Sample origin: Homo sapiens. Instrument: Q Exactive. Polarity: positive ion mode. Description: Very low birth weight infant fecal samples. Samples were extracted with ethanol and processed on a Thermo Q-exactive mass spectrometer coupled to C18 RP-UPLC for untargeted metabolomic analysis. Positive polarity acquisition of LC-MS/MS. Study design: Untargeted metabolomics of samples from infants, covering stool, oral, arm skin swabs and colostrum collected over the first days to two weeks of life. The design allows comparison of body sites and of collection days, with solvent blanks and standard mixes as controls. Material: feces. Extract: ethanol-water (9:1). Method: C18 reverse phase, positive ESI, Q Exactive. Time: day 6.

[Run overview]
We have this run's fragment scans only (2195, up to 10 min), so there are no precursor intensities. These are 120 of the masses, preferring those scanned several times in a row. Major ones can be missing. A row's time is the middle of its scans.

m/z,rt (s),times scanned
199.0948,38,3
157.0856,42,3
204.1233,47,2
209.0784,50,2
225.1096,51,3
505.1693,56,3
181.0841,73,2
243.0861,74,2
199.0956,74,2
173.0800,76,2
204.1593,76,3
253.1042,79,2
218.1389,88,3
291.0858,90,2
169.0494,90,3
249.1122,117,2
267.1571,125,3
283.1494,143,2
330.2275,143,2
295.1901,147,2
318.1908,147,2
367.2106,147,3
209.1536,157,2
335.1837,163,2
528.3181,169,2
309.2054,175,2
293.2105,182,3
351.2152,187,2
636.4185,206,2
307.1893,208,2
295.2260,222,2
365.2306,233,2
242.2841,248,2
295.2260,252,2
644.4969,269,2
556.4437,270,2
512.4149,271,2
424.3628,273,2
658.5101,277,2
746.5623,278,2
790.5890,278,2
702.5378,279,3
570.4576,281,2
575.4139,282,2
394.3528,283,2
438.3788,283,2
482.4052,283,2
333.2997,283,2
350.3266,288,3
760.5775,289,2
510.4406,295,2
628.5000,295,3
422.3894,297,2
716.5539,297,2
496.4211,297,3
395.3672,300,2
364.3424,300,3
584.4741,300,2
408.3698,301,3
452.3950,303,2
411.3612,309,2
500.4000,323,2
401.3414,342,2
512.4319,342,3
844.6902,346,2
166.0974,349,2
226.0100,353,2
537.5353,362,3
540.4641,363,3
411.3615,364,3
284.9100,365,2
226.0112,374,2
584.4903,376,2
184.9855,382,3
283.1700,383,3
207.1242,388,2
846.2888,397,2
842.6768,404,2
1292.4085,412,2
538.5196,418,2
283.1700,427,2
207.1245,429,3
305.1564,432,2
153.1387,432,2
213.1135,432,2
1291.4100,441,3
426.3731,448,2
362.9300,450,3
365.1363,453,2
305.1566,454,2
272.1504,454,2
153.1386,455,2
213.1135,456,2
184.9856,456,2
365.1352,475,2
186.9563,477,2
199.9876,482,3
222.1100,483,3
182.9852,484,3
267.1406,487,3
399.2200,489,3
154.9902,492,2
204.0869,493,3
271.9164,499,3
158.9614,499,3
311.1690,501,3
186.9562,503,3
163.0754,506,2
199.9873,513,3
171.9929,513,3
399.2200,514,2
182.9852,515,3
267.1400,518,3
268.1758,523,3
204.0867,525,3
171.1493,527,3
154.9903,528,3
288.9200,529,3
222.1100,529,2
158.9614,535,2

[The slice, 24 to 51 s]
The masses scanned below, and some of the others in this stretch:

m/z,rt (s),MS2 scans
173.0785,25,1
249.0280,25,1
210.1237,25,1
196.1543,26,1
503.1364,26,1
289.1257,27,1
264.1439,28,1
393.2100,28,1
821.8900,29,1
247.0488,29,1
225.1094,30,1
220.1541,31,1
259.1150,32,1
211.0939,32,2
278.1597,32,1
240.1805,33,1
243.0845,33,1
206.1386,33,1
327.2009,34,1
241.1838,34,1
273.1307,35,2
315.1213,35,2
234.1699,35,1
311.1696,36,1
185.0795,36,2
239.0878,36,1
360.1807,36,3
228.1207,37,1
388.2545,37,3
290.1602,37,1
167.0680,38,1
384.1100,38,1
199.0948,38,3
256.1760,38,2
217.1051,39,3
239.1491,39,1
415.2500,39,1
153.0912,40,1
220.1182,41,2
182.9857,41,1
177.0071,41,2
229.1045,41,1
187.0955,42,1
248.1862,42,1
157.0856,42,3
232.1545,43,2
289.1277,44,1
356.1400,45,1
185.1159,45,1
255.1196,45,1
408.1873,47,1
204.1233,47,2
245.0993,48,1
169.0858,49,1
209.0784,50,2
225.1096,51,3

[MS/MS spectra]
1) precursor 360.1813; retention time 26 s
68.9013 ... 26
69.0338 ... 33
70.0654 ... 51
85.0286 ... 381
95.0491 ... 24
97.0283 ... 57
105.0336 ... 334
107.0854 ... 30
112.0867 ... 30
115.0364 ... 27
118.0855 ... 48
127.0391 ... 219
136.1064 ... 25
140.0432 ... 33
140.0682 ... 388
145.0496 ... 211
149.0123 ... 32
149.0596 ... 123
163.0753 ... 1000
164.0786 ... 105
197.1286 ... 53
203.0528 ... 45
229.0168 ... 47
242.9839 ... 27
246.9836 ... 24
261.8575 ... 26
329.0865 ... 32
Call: [M+NH4]+ of C20H22O5; a weak lead is Di(propylene glycol) dibenzoate, CC(COCC(C)OC(=O)c1ccccc1)OC(=O)c1ccccc1 or something close to it. Likely class: Benzene and substituted derivatives. This scan alone may not settle the call.
Fragment ions:
85.0286 = C4H5O2+
97.0283 = C5H5O2+
105.0336 = C7H5O+
127.0391 = C6H7O3+
145.0496 = C6H9O4+
149.0596 = C9H9O2+
163.0753 = C10H11O2+
Chance of each structure for C20H22O5 [M+NH4]+:
Di(propylene glycol) dibenzoate, CC(COCC(C)OC(=O)c1ccccc1)OC(=O)c1ccccc1 0.29
2-(2-benzoyloxypropoxy)propyl benzoate, CC(COC(=O)c1ccccc1)OCC(C)OC(=O)c1ccccc1 0.15
2-(1-benzoyloxypropan-2-yloxy)propyl benzoate, CC(COC(=O)c1ccccc1)OC(C)COC(=O)c1ccccc1 0.08
3-(3-benzoyloxypropoxy)propyl benzoate, O=C(OCCCOCCCOC(=O)c1ccccc1)c1ccccc1 0.04
not listed 0.44

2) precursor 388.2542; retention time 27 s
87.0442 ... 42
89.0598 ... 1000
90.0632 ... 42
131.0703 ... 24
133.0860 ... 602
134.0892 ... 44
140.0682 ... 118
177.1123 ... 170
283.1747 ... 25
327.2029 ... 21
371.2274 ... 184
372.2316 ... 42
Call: [M+NH4]+ of C16H34O9, probably Octaethylene glycol, OCCOCCOCCOCCOCCOCCOCCOCCO.
Fragment ions:
87.0442 = C4H7O2+
89.0598 = C4H9O2+ (piece *CCOCCO)
133.0860 = C6H13O3+ (piece *CCOCCOCCO)
177.1123 = C8H17O4+ (piece *CCOCCOCCOCCO)
371.2274 = C16H35O9+ loss of NH3
Chance of each structure for C16H34O9 [M+NH4]+:
Octaethylene glycol, OCCOCCOCCOCCOCCOCCOCCOCCO 0.89
not listed 0.11

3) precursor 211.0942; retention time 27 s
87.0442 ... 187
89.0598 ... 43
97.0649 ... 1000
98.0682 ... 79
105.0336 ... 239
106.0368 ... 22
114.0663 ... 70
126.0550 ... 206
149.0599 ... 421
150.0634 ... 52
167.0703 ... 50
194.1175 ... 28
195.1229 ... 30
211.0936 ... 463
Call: Ion C9H16NaO4+, likely [M+Na]+ of C9H16O4; structure open. This ion alone may not settle the call.
Fragment ions:
87.0442 = C4H7O2+
89.0598 = C4H9O2+
97.0649 = C6H9O+
105.0336 = C7H5O+
211.0936 = C9H16NaO4+ (precursor)

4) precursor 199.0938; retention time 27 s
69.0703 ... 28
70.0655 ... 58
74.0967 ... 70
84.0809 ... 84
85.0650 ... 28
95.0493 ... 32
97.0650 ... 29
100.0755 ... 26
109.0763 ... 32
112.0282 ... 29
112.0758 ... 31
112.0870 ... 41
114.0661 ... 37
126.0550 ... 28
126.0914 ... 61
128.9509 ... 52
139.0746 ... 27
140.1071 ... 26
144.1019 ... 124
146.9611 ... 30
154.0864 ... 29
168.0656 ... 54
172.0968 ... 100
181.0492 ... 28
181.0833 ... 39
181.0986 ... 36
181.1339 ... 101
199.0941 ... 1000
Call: Precursor loses H2O to 181.0833. Low-mass fragments fit 109.0763 C6H9N2+, 70.0655 C4H8N+, 69.0703 C5H9+. Commonly read as 70.0655 (proline immonium), though other structures fit. No confident formula. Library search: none.

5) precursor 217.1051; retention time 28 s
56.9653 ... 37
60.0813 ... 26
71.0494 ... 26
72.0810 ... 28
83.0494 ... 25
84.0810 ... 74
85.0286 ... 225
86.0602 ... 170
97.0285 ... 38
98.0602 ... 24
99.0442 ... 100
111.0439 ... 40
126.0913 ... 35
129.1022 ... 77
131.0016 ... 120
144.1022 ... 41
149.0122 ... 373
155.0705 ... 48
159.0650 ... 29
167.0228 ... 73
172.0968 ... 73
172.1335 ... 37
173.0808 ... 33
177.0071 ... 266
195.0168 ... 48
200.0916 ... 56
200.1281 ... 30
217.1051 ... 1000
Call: Best ion formula, uncertain: C9H14N4NaO+. This scan alone may not settle the call.

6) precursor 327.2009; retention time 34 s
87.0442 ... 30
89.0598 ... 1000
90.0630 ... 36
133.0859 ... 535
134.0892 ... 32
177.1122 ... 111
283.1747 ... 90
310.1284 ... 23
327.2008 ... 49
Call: Tentatively heptaethylene glycol, OCCOCCOCCOCCOCCOCCOCCO (C14H30O8, [M+H]+). Likely class: Organooxygen compounds.
Fragment ions:
89.0598 = C4H9O2+
133.0859 = C6H13O3+
177.1122 = C8H17O4+
283.1747 = C12H27O7+ loss of C2H4O
327.2008 = C14H31O8+ (precursor)
Chance of each structure for C14H30O8 [M+H]+:
heptaethylene glycol, OCCOCCOCCOCCOCCOCCOCCO 0.58
not listed 0.42

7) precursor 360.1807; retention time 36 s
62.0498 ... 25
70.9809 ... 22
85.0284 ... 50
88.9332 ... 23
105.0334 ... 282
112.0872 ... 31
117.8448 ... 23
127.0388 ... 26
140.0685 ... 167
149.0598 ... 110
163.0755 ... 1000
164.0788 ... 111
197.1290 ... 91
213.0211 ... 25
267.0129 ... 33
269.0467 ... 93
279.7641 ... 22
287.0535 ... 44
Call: The ion is C20H26NO5+. This scan alone may not settle the call.
Fragment ions:
85.0284 = C4H5O2+
105.0334 = C7H5O+
149.0598 = C9H9O2+
163.0755 = C10H11O2+

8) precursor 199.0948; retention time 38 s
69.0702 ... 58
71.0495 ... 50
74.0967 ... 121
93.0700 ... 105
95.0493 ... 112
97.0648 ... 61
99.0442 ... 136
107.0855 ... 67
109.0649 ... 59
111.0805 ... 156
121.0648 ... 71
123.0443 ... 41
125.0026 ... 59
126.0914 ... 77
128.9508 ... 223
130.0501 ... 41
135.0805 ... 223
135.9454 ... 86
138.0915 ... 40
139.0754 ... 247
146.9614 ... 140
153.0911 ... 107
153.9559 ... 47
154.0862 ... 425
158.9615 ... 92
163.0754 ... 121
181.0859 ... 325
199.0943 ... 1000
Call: Low-mass fragments fit 130.0501 C5H8NO3+, 107.0855 C8H11+, 93.0700 C7H9+, 69.0702 C5H9+. No confident formula. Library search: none.

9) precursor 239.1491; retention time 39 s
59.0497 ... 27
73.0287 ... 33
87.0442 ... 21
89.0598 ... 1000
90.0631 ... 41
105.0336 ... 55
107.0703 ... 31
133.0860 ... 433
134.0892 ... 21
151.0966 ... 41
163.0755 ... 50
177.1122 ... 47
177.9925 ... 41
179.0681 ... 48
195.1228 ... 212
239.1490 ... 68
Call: Tentatively pentaethylene glycol, OCCOCCOCCOCCOCCO (C10H22O6, [M+H]+). Likely class: Organooxygen compounds.
Fragment ions:
89.0598 = C4H9O2+
105.0336 = C7H5O+
133.0860 = C6H13O3+
151.0966 = C6H15O4+ loss of C4H8O2
177.1122 = C8H17O4+ loss of C2H6O2
195.1228 = C8H19O5+ loss of C2H4O
239.1490 = C10H23O6+ (precursor)
Chance of each structure for C10H22O6 [M+H]+:
pentaethylene glycol, OCCOCCOCCOCCOCCO 0.57
not listed 0.43

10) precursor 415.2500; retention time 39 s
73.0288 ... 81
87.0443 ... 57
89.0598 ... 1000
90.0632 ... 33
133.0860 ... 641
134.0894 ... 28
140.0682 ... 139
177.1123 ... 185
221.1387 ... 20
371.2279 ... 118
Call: Low-mass fragments fit 89.0598 C4H9O2+, 87.0443 C4H7O2+, 73.0288 C3H5O2+. Commonly read as 89.0598 (polyethylene glycol unit), though other structures fit. No confident formula. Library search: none.

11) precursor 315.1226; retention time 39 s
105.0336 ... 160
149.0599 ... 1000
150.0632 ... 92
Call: [M+H]+ of C18H18O5, probably Diethylene glycol dibenzoate, O=C(OCCOCCOC(=O)c1ccccc1)c1ccccc1.
Fragment ions:
105.0336 = C7H5O+ benzoyl
149.0599 = C9H9O2+ (piece *CCOC(=O)c1ccccc1)
Chance of each structure for C18H18O5 [M+H]+:
Diethylene glycol dibenzoate, O=C(OCCOCCOC(=O)c1ccccc1)c1ccccc1 0.84
not listed 0.16

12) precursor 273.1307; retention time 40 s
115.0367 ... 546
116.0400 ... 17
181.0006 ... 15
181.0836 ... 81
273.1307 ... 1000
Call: Ion C11H22NaO6+, likely [M+Na]+ of C11H22O6; structure open.
Fragment ions:
115.0367 = C3H8NaO3+
181.0836 = C8H14NaO3+ loss of C3H8O3
273.1307 = C11H22NaO6+ (precursor)

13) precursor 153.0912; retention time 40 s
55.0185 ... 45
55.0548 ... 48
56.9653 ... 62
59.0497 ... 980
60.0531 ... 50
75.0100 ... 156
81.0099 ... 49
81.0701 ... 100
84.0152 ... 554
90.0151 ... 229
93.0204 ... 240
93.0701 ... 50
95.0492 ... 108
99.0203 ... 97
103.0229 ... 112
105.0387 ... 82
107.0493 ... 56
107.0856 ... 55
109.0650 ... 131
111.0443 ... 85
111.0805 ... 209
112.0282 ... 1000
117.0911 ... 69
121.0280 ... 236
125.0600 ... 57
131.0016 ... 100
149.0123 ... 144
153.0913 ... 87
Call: The ion is C9H13O2+. This scan alone may not settle the call. Much of the strong signal is not assigned to this ion.

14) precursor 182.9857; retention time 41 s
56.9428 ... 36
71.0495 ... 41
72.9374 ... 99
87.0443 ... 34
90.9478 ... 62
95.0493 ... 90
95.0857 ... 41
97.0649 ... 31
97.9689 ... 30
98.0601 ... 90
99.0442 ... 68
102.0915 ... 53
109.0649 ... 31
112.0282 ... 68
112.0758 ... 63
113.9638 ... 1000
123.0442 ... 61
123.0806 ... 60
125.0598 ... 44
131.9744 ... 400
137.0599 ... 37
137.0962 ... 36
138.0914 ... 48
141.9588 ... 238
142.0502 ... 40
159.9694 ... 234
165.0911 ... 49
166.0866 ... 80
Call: Reads as inorganic or metal-containing ion.

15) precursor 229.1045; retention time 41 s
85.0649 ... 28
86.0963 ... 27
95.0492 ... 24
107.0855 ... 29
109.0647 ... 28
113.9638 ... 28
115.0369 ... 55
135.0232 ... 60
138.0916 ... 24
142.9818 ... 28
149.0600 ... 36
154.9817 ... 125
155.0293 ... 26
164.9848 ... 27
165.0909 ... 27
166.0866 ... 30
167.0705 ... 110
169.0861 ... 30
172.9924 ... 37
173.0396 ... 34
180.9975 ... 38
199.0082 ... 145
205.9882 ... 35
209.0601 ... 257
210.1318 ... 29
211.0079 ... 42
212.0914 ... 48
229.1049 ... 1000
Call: Low-mass fragments fit 86.0963 C5H12N+. No confident formula. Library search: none.

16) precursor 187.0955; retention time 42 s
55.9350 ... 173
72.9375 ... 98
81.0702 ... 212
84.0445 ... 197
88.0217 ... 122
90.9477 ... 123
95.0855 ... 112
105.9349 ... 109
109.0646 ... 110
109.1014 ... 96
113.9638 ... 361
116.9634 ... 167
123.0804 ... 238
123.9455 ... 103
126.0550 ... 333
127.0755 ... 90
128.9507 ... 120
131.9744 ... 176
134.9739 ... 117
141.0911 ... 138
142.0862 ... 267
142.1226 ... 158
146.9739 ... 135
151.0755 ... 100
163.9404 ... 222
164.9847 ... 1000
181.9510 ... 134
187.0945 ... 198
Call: Best ion formula, uncertain: C9H15O4+. This scan alone may not settle the call. Much of the strong signal is not assigned to this ion.

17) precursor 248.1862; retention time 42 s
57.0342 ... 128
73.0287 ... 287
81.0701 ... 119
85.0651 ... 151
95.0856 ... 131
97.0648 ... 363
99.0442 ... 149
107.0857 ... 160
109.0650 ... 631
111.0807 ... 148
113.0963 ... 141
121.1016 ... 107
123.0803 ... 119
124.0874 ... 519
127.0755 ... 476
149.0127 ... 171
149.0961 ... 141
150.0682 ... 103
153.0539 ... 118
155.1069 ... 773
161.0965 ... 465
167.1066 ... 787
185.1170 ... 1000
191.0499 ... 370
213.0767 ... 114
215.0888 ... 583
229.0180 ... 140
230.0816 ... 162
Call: Ion C12H26NO4+, likely [M+NH4]+ of C12H22O4; structure open.
Fragment ions:
57.0342 = C3H5O+
73.0287 = C3H5O2+
81.0701 = C6H9+
85.0651 = C5H9O+
95.0856 = C7H11+
97.0648 = C6H9O+
99.0442 = C5H7O2+
107.0857 = C8H11+
109.0650 = C7H9O+
111.0807 = C7H11O+
113.0963 = C7H13O+
121.1016 = C9H13+
123.0803 = C8H11O+
127.0755 = C7H11O2+
149.0961 = C10H13O+
155.1069 = C9H15O2+
167.1066 = C10H15O2+
185.1170 = C10H17O3+

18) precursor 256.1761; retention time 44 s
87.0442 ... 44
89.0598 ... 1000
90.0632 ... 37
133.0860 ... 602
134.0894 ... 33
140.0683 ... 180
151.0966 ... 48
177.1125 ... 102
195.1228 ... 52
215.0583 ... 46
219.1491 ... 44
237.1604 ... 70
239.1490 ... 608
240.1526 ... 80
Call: [M+NH4]+ of C10H22O6, probably pentaethylene glycol, OCCOCCOCCOCCOCCO. Likely class: Organooxygen compounds.
Fragment ions:
87.0442 = C4H7O2+
89.0598 = C4H9O2+ (piece *CCOCCO)
133.0860 = C6H13O3+ (piece *CCOCCOCCO)
151.0966 = C6H15O4+ (piece *OCCOCCOCCO)
177.1125 = C8H17O4+ (piece *CCOCCOCCOCCO)
195.1228 = C8H19O5+ (piece *OCCOCCOCCOCCO)
239.1490 = C10H23O6+ loss of NH3
Chance of each structure for C10H22O6 [M+NH4]+:
pentaethylene glycol, OCCOCCOCCOCCOCCO 0.89
not listed 0.11

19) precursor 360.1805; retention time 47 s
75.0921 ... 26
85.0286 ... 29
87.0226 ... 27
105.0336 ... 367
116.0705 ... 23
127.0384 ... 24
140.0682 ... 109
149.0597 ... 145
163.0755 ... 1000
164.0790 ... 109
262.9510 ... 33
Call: Tentatively Di(propylene glycol) dibenzoate, CC(COCC(C)OC(=O)c1ccccc1)OC(=O)c1ccccc1 (C20H22O5, [M+NH4]+).
Fragment ions:
105.0336 = C7H5O+
149.0597 = C9H9O2+
163.0755 = C10H11O2+
Chance of each structure for C20H22O5 [M+NH4]+:
Di(propylene glycol) dibenzoate, CC(COCC(C)OC(=O)c1ccccc1)OC(=O)c1ccccc1 0.61
2-(2-benzoyloxypropoxy)propyl benzoate, CC(COC(=O)c1ccccc1)OCC(C)OC(=O)c1ccccc1 0.14
2-(1-benzoyloxypropan-2-yloxy)propyl benzoate, CC(COC(=O)c1ccccc1)OC(C)COC(=O)c1ccccc1 0.06
3-(3-benzoyloxypropoxy)propyl benzoate, O=C(OCCCOCCCOC(=O)c1ccccc1)c1ccccc1 0.04
not listed 0.15

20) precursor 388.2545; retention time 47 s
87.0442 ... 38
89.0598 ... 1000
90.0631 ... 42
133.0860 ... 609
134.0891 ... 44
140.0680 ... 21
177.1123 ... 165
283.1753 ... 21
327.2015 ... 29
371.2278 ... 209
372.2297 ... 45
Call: [M+NH4]+ of C16H34O9, probably Octaethylene glycol, OCCOCCOCCOCCOCCOCCOCCOCCO. Likely class: Organooxygen compounds.
Fragment ions:
89.0598 = C4H9O2+ (piece *CCOCCO)
133.0860 = C6H13O3+ (piece *CCOCCOCCO)
177.1123 = C8H17O4+ (piece *CCOCCOCCOCCO)
371.2278 = C16H35O9+ loss of NH3
Chance of each structure for C16H34O9 [M+NH4]+:
Octaethylene glycol, OCCOCCOCCOCCOCCOCCOCCOCCO 0.90
not listed 0.10

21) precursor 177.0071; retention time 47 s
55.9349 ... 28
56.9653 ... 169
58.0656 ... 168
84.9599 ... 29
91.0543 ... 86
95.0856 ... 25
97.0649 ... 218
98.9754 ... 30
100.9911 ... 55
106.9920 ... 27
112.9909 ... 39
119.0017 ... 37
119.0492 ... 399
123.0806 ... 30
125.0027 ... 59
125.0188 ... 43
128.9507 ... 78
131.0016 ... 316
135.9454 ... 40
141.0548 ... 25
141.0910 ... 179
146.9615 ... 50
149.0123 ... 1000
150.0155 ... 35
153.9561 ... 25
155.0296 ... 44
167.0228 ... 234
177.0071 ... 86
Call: Reads as calcium adduct ion (CaC4H9O5+).

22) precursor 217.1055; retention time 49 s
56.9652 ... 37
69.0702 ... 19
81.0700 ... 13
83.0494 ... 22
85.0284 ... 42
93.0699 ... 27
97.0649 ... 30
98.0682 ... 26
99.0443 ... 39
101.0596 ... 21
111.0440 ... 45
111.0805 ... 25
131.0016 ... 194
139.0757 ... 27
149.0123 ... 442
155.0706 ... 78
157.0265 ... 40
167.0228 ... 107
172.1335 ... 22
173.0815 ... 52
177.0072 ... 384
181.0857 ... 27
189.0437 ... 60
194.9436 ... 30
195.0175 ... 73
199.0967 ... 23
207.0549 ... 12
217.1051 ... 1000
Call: Best ion formula, uncertain: C9H14N4NaO+. This scan alone may not settle the call. Much of the strong signal is not assigned to this ion.

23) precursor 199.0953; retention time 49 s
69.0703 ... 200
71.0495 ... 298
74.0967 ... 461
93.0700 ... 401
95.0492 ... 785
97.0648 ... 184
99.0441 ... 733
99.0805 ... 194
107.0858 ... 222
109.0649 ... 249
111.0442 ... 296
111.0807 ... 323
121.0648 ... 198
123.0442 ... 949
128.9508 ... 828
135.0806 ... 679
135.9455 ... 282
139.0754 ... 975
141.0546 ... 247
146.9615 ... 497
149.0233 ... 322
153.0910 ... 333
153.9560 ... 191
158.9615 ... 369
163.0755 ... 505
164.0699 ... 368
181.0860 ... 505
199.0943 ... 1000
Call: Precursor loses H2O to 181.0860, 2 H2O to 163.0755, C2H4O2 to 139.0754, CH2O2 + H2O to 135.0806. Low-mass fragments fit 107.0858 C8H11+, 93.0700 C7H9+, 69.0703 C5H9+. No confident formula. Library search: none.

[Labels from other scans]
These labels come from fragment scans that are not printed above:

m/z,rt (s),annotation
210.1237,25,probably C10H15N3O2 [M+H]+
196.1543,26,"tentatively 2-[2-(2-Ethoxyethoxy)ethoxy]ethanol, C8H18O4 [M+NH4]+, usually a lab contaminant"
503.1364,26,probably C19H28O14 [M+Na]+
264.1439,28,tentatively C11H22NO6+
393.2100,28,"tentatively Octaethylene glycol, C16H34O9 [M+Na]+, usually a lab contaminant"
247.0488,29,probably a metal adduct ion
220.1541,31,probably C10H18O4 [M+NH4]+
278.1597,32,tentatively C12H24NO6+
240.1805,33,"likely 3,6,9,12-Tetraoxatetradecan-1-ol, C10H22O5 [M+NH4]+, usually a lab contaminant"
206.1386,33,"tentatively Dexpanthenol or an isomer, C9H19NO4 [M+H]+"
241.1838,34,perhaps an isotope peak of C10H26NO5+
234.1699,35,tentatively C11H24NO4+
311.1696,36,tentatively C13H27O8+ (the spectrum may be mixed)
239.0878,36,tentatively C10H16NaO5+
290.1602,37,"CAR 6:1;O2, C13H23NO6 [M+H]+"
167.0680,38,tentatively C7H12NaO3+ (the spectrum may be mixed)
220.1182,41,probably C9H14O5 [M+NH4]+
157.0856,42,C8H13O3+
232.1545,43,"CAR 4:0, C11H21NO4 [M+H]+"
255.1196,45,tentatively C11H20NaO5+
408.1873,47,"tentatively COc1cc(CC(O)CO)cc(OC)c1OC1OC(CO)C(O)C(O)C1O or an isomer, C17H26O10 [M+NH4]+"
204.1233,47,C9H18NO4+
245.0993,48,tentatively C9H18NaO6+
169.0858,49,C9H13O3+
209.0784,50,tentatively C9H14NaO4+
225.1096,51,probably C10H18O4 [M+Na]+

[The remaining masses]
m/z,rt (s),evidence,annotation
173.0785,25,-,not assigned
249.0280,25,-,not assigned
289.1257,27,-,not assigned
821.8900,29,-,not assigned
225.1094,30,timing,probably [M+Na]+ of the molecule that gives 220.1541 (C10H18O4)
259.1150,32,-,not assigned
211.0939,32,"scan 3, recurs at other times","probably C9H16O4 [M+Na]+ (perhaps background, or a peak's tail)"
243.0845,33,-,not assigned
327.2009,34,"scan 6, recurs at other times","tentatively heptaethylene glycol, C14H30O8 [M+H]+, usually a lab contaminant (perhaps background, or a peak's tail)"
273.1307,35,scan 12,probably C11H22O6 [M+Na]+
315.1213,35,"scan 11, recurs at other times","likely Diethylene glycol dibenzoate, C18H18O5 [M+H]+, usually a lab contaminant (perhaps background, or a peak's tail)"
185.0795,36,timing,probably [M+H-H2O]+ of the molecule that gives 220.1182 (C9H14O5)
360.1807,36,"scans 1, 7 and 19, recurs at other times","tentatively Di(propylene glycol) dibenzoate or an isomer, C20H22O5 [M+NH4]+, usually a lab contaminant (perhaps background, or a peak's tail)"
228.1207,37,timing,probably [M+Na]+ of the molecule that gives 206.1386 (tentatively Dexpanthenol or an isomer)
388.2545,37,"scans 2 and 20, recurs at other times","likely Octaethylene glycol, C16H34O9 [M+NH4]+, usually a lab contaminant (perhaps background, or a peak's tail)"
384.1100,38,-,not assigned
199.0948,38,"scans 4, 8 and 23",not assigned
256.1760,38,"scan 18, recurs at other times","likely pentaethylene glycol, C10H22O6 [M+NH4]+, usually a lab contaminant (perhaps background, or a peak's tail)"
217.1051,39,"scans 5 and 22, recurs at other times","tentatively C9H14N4NaO+ (perhaps background, or a peak's tail)"
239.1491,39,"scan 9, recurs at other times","tentatively pentaethylene glycol, C10H22O6 [M+H]+, usually a lab contaminant (perhaps background, or a peak's tail)"
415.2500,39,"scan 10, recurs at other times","not assigned (perhaps background, or a peak's tail)"
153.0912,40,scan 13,probably C9H13O2+ (the spectrum may be mixed)
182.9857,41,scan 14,probably an inorganic or metal-containing ion
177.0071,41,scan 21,probably a calcium adduct ion
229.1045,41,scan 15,not assigned
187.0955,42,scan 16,tentatively C9H15O4+ (the spectrum may be mixed)
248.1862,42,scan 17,probably C12H22O4 [M+NH4]+
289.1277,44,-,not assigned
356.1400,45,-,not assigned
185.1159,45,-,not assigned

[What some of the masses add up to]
- At 31 s, 2 masses probably come from one molecule, C10H18O4: 220.1541 [M+NH4]+ and 225.1094 [M+Na]+.
- At 33 s, 2 masses probably come from one molecule, tentatively Dexpanthenol or an isomer (C9H19NO4): 206.1386 [M+H]+ and 228.1207 [M+Na]+.
- At 41 s, 2 masses probably come from one molecule, C9H14O5: 220.1182 [M+NH4]+ and 185.0795 [M+H-H2O]+.